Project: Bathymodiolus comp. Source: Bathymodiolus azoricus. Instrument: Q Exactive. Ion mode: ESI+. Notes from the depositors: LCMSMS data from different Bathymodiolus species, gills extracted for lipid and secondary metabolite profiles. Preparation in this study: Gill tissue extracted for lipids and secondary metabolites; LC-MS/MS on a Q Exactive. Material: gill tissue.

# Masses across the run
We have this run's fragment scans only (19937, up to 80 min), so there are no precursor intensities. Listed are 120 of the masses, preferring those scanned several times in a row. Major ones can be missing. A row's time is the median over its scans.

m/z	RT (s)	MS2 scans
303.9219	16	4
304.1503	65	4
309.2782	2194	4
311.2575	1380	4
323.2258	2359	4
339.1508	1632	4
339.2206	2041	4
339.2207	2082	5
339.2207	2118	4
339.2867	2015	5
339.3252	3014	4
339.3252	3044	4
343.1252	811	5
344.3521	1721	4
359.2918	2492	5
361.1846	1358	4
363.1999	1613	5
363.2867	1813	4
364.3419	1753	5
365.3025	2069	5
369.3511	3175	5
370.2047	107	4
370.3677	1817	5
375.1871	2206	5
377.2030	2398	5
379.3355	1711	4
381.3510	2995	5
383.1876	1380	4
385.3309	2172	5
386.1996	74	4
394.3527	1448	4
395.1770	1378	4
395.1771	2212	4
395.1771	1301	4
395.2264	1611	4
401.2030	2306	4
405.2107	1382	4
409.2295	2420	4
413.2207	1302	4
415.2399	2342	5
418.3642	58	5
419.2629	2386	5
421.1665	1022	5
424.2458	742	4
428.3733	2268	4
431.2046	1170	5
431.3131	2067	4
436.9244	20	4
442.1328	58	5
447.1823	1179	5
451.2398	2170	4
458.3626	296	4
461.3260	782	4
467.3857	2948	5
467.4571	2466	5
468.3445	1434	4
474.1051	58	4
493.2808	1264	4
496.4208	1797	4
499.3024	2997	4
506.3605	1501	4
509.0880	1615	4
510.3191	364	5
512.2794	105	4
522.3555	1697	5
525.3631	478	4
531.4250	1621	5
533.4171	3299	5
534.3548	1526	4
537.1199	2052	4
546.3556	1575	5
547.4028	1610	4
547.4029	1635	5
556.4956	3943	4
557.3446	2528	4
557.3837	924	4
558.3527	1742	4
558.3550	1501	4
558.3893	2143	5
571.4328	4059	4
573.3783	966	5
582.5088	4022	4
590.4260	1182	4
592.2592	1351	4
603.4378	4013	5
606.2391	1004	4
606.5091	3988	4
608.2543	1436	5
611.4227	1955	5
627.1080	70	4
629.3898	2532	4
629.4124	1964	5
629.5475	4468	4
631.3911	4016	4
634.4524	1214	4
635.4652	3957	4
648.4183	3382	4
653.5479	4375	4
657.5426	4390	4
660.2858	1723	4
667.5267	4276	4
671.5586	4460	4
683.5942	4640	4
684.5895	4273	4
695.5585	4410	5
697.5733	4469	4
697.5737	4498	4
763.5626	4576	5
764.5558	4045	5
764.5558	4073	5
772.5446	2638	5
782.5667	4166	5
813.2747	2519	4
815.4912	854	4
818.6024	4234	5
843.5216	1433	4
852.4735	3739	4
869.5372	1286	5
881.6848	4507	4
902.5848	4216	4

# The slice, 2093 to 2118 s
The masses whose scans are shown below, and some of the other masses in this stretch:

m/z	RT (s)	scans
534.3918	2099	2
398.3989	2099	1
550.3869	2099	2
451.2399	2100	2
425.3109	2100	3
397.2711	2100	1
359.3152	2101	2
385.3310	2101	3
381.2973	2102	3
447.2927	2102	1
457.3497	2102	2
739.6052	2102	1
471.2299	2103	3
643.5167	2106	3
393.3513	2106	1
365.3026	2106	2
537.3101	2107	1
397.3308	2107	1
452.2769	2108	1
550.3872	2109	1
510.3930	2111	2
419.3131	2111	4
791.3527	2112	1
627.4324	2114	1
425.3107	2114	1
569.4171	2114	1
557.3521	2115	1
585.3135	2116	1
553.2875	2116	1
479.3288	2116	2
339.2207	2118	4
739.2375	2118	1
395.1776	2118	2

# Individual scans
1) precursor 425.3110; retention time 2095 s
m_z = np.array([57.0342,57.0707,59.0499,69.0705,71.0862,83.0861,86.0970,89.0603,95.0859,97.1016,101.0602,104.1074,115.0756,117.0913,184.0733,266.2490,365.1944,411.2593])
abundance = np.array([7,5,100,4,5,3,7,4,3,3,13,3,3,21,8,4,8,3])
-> Level 3: C21H44O8 | [M+H]+ | PPG (7) or isomer | CC(O)COC(C)COC(C)COC(C)COC(C)COC(C)COC(C)CO. (Organooxygen compounds).
Peak formulas, by exact mass: 57.0342 C3H5O+; 59.0499 C3H7O+; 89.0603 C4H9O2+; 115.0756 C6H11O2+; 117.0913 C6H13O2+

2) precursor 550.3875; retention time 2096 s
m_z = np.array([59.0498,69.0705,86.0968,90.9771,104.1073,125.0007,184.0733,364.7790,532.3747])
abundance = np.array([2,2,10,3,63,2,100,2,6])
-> [M+H]+ of LPC 20:1, C28H56NO7P (rule-based lipid annotation).
Peak formulas, by exact mass: 86.0968 C5H12N+; 104.1073 C5H14NO+; 184.0733 C5H15NO4P+

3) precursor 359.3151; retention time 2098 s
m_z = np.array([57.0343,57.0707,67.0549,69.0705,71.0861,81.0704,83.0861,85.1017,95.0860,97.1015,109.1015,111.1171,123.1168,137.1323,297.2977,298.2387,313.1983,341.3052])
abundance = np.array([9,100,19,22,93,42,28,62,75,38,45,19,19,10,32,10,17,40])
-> [M+H]+ of MG 18:0, C21H42O4; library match, given at the level the spectrum supports.
Peak formulas, by exact mass: 57.0343 C3H5O+; 57.0707 C4H9+; 67.0549 C5H7+; 69.0705 C5H9+; 71.0861 C5H11+; 81.0704 C6H9+; 83.0861 C6H11+; 85.1017 C6H13+; 95.0860 C7H11+; 97.1015 C7H13+; 109.1015 C8H13+; 111.1171 C8H15+; 123.1168 C9H15+; 137.1323 C10H17+; 341.3052 C21H41O3+

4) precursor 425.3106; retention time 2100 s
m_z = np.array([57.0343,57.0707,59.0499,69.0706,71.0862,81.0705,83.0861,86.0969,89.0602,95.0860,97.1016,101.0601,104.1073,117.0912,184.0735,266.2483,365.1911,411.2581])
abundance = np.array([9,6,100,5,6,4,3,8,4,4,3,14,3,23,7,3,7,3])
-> Tentative: PPG (7) (C21H44O8, [M+H]+), CC(O)COC(C)COC(C)COC(C)COC(C)COC(C)COC(C)CO, or a close isomer.
Peak formulas, by exact mass: 57.0343 C3H5O+; 59.0499 C3H7O+; 89.0602 C4H9O2+; 117.0912 C6H13O2+

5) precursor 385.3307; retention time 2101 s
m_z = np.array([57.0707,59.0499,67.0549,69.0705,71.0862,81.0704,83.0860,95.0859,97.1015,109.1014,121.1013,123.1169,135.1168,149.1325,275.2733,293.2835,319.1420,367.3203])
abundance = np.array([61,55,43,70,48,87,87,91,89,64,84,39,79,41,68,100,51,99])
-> The ion is C23H45O4+. (p = 1.00).
Peak formulas, by exact mass: 57.0707 C4H9+; 59.0499 C3H7O+; 67.0549 C5H7+; 69.0705 C5H9+; 71.0862 C5H11+; 81.0704 C6H9+; 83.0860 C6H11+; 95.0859 C7H11+; 97.1015 C7H13+; 109.1014 C8H13+; 121.1013 C9H13+; 123.1169 C9H15+; 135.1168 C10H15+; 149.1325 C11H17+; 275.2733 C20H35+; 367.3203 C23H43O3+

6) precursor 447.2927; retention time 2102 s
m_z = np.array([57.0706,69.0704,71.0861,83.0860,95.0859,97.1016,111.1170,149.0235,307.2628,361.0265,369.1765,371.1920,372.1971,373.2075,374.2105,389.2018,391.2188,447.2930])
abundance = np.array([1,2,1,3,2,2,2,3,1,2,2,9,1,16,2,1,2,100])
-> The ion is C21H44NaO8+. Another ion of the same compound would help confirm this.

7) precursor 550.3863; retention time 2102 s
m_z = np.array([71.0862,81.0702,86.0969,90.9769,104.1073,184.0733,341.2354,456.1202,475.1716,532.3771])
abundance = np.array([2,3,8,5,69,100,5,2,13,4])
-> LPC 20:1, C28H56NO7P, [M+H]+; lysophosphatidylcholine by its class-specific fragments.
Peak formulas, by exact mass: 86.0969 C5H12N+; 104.1073 C5H14NO+; 184.0733 C5H15NO4P+; 532.3771 C28H55NO6P+

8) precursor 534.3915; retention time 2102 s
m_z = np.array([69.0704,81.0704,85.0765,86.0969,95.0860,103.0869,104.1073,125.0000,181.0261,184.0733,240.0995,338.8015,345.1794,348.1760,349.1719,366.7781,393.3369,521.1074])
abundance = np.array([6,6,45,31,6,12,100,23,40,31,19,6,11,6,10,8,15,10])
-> A weak lead: LPC O-20:2, C28H56NO6P, [M+H]+. (p = 0.63).
Peak formulas, by exact mass: 69.0704 C5H9+; 81.0704 C6H9+; 86.0969 C5H12N+; 95.0860 C7H11+; 104.1073 C5H14NO+; 125.0000 C2H6O4P+; 181.0261 C5H10O5P+; 184.0733 C5H15NO4P+; 240.0995 C8H19NO5P+; 393.3369 C25H45O3+

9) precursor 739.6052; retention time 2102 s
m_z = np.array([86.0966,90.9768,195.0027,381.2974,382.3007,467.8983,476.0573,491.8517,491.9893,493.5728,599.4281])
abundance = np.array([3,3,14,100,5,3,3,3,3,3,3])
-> Elutes with scan 3, and together they fit one molecule, C21H42O4, as [M+H]+ there and [2M+Na]+ here. That would make the ion C42H84NaO8+.
Peak formulas, by exact mass: 381.2974 C21H42NaO4+

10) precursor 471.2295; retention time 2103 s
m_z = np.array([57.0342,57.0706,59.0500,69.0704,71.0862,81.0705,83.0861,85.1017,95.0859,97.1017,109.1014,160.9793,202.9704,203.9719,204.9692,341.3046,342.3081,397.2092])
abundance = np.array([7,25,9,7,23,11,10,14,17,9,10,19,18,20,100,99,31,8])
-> By mass alone: 109.1014 C8H13+, 97.1017 C7H13+, 95.0859 C7H11+, 85.1017 C6H13+, 83.0861 C6H11+, 81.0705 C6H9+, 71.0862 C5H11+, 69.0704 C5H9+, 57.0706 C4H9+, 57.0342 C3H5O+.

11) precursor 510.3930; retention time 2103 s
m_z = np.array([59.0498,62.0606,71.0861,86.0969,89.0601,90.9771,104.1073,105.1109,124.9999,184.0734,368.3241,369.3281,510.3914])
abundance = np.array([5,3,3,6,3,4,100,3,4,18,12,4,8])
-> C26H57NO6P+; most likely C26H56NO6P as [M+H]+. No structure assigned. (p = 0.87).
Peak formulas, by exact mass: 59.0498 C3H7O+; 86.0969 C5H12N+; 104.1073 C5H14NO+; 124.9999 C2H6O4P+; 184.0734 C5H15NO4P+; 510.3914 C26H57NO6P+ precursor

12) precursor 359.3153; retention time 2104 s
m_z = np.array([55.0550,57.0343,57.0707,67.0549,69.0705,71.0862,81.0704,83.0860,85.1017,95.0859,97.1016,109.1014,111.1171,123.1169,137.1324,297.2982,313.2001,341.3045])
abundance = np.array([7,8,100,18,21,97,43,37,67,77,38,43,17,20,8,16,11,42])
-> MG 18:0, C21H42O4, [M+H]+ (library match). (monoacylglycerol).
Peak formulas, by exact mass: 55.0550 C4H7+; 57.0343 C3H5O+; 57.0707 C4H9+; 67.0549 C5H7+; 69.0705 C5H9+; 71.0862 C5H11+; 81.0704 C6H9+; 83.0860 C6H11+; 85.1017 C6H13+; 95.0859 C7H11+; 97.1016 C7H13+; 109.1014 C8H13+; 111.1171 C8H15+; 123.1169 C9H15+; 137.1324 C10H17+

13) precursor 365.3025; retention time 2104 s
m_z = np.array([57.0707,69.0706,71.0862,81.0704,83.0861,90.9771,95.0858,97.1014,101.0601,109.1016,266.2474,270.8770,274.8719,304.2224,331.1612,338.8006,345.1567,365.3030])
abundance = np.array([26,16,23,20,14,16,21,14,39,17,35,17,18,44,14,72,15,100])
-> Best ion formula, uncertain: C21H42NaO3+.

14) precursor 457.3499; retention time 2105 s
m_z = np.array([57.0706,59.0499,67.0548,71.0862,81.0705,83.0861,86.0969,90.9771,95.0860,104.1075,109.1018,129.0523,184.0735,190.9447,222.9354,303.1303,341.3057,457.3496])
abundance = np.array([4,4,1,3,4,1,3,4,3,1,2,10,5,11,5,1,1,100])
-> By mass alone: 109.1018 C8H13+, 104.1075 C5H14NO+, 95.0860 C7H11+, 86.0969 C5H12N+, 83.0861 C6H11+, 81.0705 C6H9+, 71.0862 C5H11+, 67.0548 C5H7+, 59.0499 C3H7O+, 57.0706 C4H9+.

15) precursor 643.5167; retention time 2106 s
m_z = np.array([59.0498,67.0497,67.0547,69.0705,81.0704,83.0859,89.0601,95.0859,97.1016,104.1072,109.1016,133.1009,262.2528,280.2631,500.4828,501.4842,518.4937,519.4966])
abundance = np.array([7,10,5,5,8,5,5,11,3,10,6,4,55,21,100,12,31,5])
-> Tentatively CCCCCCCCCC=CCCC=CC(O)C(COP(=O)(O)CCN)NC(=O)CCCCCCCCCCCCCCC or a related isomer (C36H71N2O5P, [M+H]+). (p = 0.52). Class: Sphingolipids.
Structure candidates for C36H71N2O5P [M+H]+, most likely first: 38% CCCCCCCCCC=CCCC=CC(O)C(COP(=O)(O)CCN)NC(=O)CCCCCCCCCCCCCCC; 62% something else
Peak formulas, by exact mass: 59.0498 C3H7O+; 67.0547 C5H7+; 69.0705 C5H9+; 81.0704 C6H9+; 83.0859 C6H11+; 95.0859 C7H11+; 104.1072 C5H14NO+; 109.1016 C8H13+; 133.1009 C10H13+; 262.2528 C18H32N+; 500.4828 C34H62NO+; 518.4937 C34H64NO2+

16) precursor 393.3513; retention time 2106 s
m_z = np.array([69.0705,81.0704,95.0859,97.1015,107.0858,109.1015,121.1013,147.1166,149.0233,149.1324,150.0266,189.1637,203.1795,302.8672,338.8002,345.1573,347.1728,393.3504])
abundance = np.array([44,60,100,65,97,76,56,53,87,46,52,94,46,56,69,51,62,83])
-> Candidate ion formulas, none certain: C29H45+ 0.53. Under C29H45+: assigned ions: 203.1795 C15H23+, 189.1637 C14H21+, 149.1324 C11H17+, 147.1166 C11H15+, 121.1013 C9H13+, 109.1015 C8H13+, 107.0858 C8H11+, 97.1015 C7H13+, 95.0859 C7H11+, 81.0704 C6H9+, 69.0705 C5H9+.

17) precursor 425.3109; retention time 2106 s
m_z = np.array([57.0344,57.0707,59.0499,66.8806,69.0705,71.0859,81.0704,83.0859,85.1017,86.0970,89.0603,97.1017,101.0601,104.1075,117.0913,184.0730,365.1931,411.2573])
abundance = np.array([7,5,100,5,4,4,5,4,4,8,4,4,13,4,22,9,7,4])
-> [M+H]+ of C21H44O8. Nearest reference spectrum PPG (7), CC(O)COC(C)COC(C)COC(C)COC(C)COC(C)COC(C)CO; the fit is partial, so an isomer is as likely.
Peak formulas, by exact mass: 57.0344 C3H5O+; 59.0499 C3H7O+; 89.0603 C4H9O2+; 117.0913 C6H13O2+

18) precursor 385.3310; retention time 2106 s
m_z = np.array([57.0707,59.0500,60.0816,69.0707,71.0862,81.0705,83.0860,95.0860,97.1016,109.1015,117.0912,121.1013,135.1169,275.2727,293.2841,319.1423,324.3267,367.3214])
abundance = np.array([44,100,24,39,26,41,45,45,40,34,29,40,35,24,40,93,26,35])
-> Lipid MG 20:1 (C23H44O4, [M+H]+); chains and positions are not fixed. (p = 0.94).
Peak formulas, by exact mass: 57.0707 C4H9+; 59.0500 C3H7O+; 69.0707 C5H9+; 71.0862 C5H11+; 81.0705 C6H9+; 83.0860 C6H11+; 95.0860 C7H11+; 97.1016 C7H13+; 109.1015 C8H13+; 117.0912 C6H13O2+; 121.1013 C9H13+; 135.1169 C10H15+; 293.2841 C20H37O+; 367.3214 C23H43O3+

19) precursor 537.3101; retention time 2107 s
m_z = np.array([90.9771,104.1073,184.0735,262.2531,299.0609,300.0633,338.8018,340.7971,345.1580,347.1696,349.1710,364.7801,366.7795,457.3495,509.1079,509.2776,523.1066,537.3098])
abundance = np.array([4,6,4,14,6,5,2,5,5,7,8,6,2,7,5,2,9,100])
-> By mass alone: 104.1073 C5H14NO+. Commonly read as 104.1073 (choline), though other structures fit.

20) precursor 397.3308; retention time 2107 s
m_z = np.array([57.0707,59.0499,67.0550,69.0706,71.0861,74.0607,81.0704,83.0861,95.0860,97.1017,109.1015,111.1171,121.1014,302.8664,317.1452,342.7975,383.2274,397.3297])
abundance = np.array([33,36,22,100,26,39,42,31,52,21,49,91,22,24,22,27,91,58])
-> By mass alone: 121.1014 C9H13+, 111.1171 C8H15+, 109.1015 C8H13+, 97.1017 C7H13+, 95.0860 C7H11+, 83.0861 C6H11+, 81.0704 C6H9+, 74.0607 C3H8NO+, 71.0861 C5H11+, 69.0706 C5H9+, 67.0550 C5H7+, 59.0499 C3H7O+.

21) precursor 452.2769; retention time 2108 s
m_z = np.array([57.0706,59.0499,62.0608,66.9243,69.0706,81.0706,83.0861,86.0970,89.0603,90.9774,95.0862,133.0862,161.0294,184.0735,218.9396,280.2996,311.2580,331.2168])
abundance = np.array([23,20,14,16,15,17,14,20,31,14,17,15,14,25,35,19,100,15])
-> The ion is C21H43NO7P+. (p = 0.99). Class: Glycerophospholipids.
Peak formulas, by exact mass: 57.0706 C4H9+; 59.0499 C3H7O+; 62.0608 C2H8NO+; 69.0706 C5H9+; 81.0706 C6H9+; 83.0861 C6H11+; 86.0970 C5H12N+; 89.0603 C4H9O2+; 95.0862 C7H11+; 133.0862 C6H13O3+; 184.0735 C5H15NO4P+; 280.2996 C19H38N+; 311.2580 C19H35O3+

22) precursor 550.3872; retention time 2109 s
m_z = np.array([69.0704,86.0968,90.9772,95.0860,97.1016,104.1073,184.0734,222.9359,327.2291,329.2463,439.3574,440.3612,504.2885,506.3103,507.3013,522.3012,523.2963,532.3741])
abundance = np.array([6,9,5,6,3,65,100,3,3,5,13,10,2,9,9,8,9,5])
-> Fragments are those of a lysophosphatidylcholine. Mass fits LPC 20:1, C28H56NO7P, as [M+H]+.
Peak formulas, by exact mass: 69.0704 C5H9+; 86.0968 C5H12N+; 95.0860 C7H11+; 104.1073 C5H14NO+; 184.0734 C5H15NO4P+; 439.3574 C23H52O5P+

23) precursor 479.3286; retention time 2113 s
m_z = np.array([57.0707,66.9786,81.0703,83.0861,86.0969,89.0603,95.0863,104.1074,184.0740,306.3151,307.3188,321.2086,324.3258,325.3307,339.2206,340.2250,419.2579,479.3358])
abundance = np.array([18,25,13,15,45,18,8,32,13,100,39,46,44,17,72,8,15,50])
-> By mass alone: 104.1074 C5H14NO+, 95.0863 C7H11+, 89.0603 C4H9O2+, 86.0969 C5H12N+, 83.0861 C6H11+, 81.0703 C6H9+. Commonly read as 104.1074 (choline), 89.0603 (polyethylene glycol unit), though other structures fit.

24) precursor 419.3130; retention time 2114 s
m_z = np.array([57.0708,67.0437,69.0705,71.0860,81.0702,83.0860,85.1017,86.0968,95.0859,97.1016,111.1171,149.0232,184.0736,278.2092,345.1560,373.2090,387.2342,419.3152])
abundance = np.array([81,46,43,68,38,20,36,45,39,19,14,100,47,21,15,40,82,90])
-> By mass alone: 111.1171 C8H15+, 97.1016 C7H13+, 95.0859 C7H11+, 86.0968 C5H12N+, 85.1017 C6H13+, 83.0860 C6H11+, 81.0702 C6H9+, 71.0860 C5H11+, 69.0705 C5H9+.

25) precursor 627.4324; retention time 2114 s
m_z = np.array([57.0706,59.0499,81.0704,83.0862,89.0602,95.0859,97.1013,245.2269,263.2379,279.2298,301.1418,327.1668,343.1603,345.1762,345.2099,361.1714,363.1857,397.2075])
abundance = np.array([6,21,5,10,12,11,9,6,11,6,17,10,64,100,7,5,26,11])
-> By mass alone: 97.1013 C7H13+, 95.0859 C7H11+, 89.0602 C4H9O2+, 83.0862 C6H11+, 81.0704 C6H9+, 57.0706 C4H9+.

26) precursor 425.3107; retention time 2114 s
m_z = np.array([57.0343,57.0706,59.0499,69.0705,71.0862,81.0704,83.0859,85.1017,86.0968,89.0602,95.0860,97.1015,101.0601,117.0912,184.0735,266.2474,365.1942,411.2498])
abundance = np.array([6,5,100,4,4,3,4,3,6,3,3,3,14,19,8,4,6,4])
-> Tentative: PPG (7) (C21H44O8, [M+H]+), CC(O)COC(C)COC(C)COC(C)COC(C)COC(C)COC(C)CO, or a close isomer.
Peak formulas, by exact mass: 57.0343 C3H5O+; 59.0499 C3H7O+; 89.0602 C4H9O2+; 117.0912 C6H13O2+

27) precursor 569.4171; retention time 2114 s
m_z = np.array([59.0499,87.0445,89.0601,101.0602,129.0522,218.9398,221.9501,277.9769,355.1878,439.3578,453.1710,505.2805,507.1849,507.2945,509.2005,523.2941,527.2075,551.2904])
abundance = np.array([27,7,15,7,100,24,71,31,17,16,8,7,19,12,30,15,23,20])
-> By mass alone: 101.0602 C5H9O2+, 89.0601 C4H9O2+, 87.0445 C4H7O2+, 59.0499 C3H7O+.

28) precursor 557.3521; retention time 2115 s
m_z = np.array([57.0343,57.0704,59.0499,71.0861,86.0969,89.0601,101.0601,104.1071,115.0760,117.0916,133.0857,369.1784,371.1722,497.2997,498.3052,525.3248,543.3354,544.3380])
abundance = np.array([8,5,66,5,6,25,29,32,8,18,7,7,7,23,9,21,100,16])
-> By mass alone: 117.0916 C6H13O2+, 115.0760 C6H11O2+, 104.1071 C5H14NO+, 101.0601 C5H9O2+, 89.0601 C4H9O2+, 86.0969 C5H12N+, 59.0499 C3H7O+. Commonly read as 104.1071 (choline), 89.0601 (polyethylene glycol unit), though other structures fit.

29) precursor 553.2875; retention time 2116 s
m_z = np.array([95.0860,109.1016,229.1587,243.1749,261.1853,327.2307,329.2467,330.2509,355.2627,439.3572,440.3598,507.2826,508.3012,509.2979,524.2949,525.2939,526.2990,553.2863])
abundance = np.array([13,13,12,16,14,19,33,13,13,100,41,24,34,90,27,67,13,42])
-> Mass differences fit CO to 525.2939, CO2 to 509.2979, CH2O2 to 507.2826. By mass alone: 109.1016 C8H13+, 95.0860 C7H11+.

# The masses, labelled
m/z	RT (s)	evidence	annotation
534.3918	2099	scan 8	tentatively LPC O-20:2, C28H56NO6P [M+H]+
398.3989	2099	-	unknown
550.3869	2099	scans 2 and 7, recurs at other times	LPC 20:1, C28H56NO7P [M+H]+ (perhaps background, or a peak's tail)
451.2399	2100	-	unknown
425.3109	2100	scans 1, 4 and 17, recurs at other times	tentatively PPG (7) or an isomer, C21H44O8 [M+H]+, usually a lab contaminant (perhaps background, or a peak's tail)
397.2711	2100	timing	probably [M+K]+ of the molecule that gives 359.3152 (putatively MG 18:0)
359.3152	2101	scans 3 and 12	putatively MG 18:0, C21H42O4 [M+H]+
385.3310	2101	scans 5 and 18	MG 20:1, C23H44O4 [M+H]+
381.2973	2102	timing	probably [M+Na]+ of the molecule that gives 359.3152 (putatively MG 18:0)
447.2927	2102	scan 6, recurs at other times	probably C21H44NaO8+ (perhaps background, or a peak's tail)
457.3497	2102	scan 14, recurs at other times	unknown (perhaps background, or a peak's tail)
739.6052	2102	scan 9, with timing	probably [2M+Na]+ of the molecule that gives 359.3152 (putatively MG 18:0)
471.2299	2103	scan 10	unknown
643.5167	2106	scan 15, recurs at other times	tentatively CCCCCCCCCC=CCCC=CC(O)C(COP(=O)(O)CCN)NC(=O)CCCCCCCCCCCCCCC or an isomer, C36H71N2O5P [M+H]+ (perhaps background, or a peak's tail)
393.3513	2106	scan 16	unknown
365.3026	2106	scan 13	tentatively C21H42NaO3+
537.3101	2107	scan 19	unknown
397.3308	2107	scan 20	unknown
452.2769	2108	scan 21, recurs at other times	C21H43NO7P+ (perhaps background, or a peak's tail)
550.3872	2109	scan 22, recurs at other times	LPC 20:1, C28H56NO7P [M+H]+ (perhaps background, or a peak's tail)
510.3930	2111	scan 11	probably C26H56NO6P [M+H]+
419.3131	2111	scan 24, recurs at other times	unknown (perhaps background, or a peak's tail)
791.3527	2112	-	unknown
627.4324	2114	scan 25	unknown
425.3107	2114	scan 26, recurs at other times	tentatively PPG (7) or an isomer, C21H44O8 [M+H]+, usually a lab contaminant (perhaps background, or a peak's tail)
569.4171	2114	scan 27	unknown
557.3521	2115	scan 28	unknown
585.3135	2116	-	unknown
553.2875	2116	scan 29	unknown
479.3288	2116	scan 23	unknown
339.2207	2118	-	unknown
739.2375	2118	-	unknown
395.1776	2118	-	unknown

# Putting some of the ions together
- At 2101 s, 4 masses probably come from one molecule, putatively MG 18:0 (C21H42O4): 359.3152 [M+H]+, 381.2973 [M+Na]+, 397.2711 [M+K]+ and 739.6052 [2M+Na]+.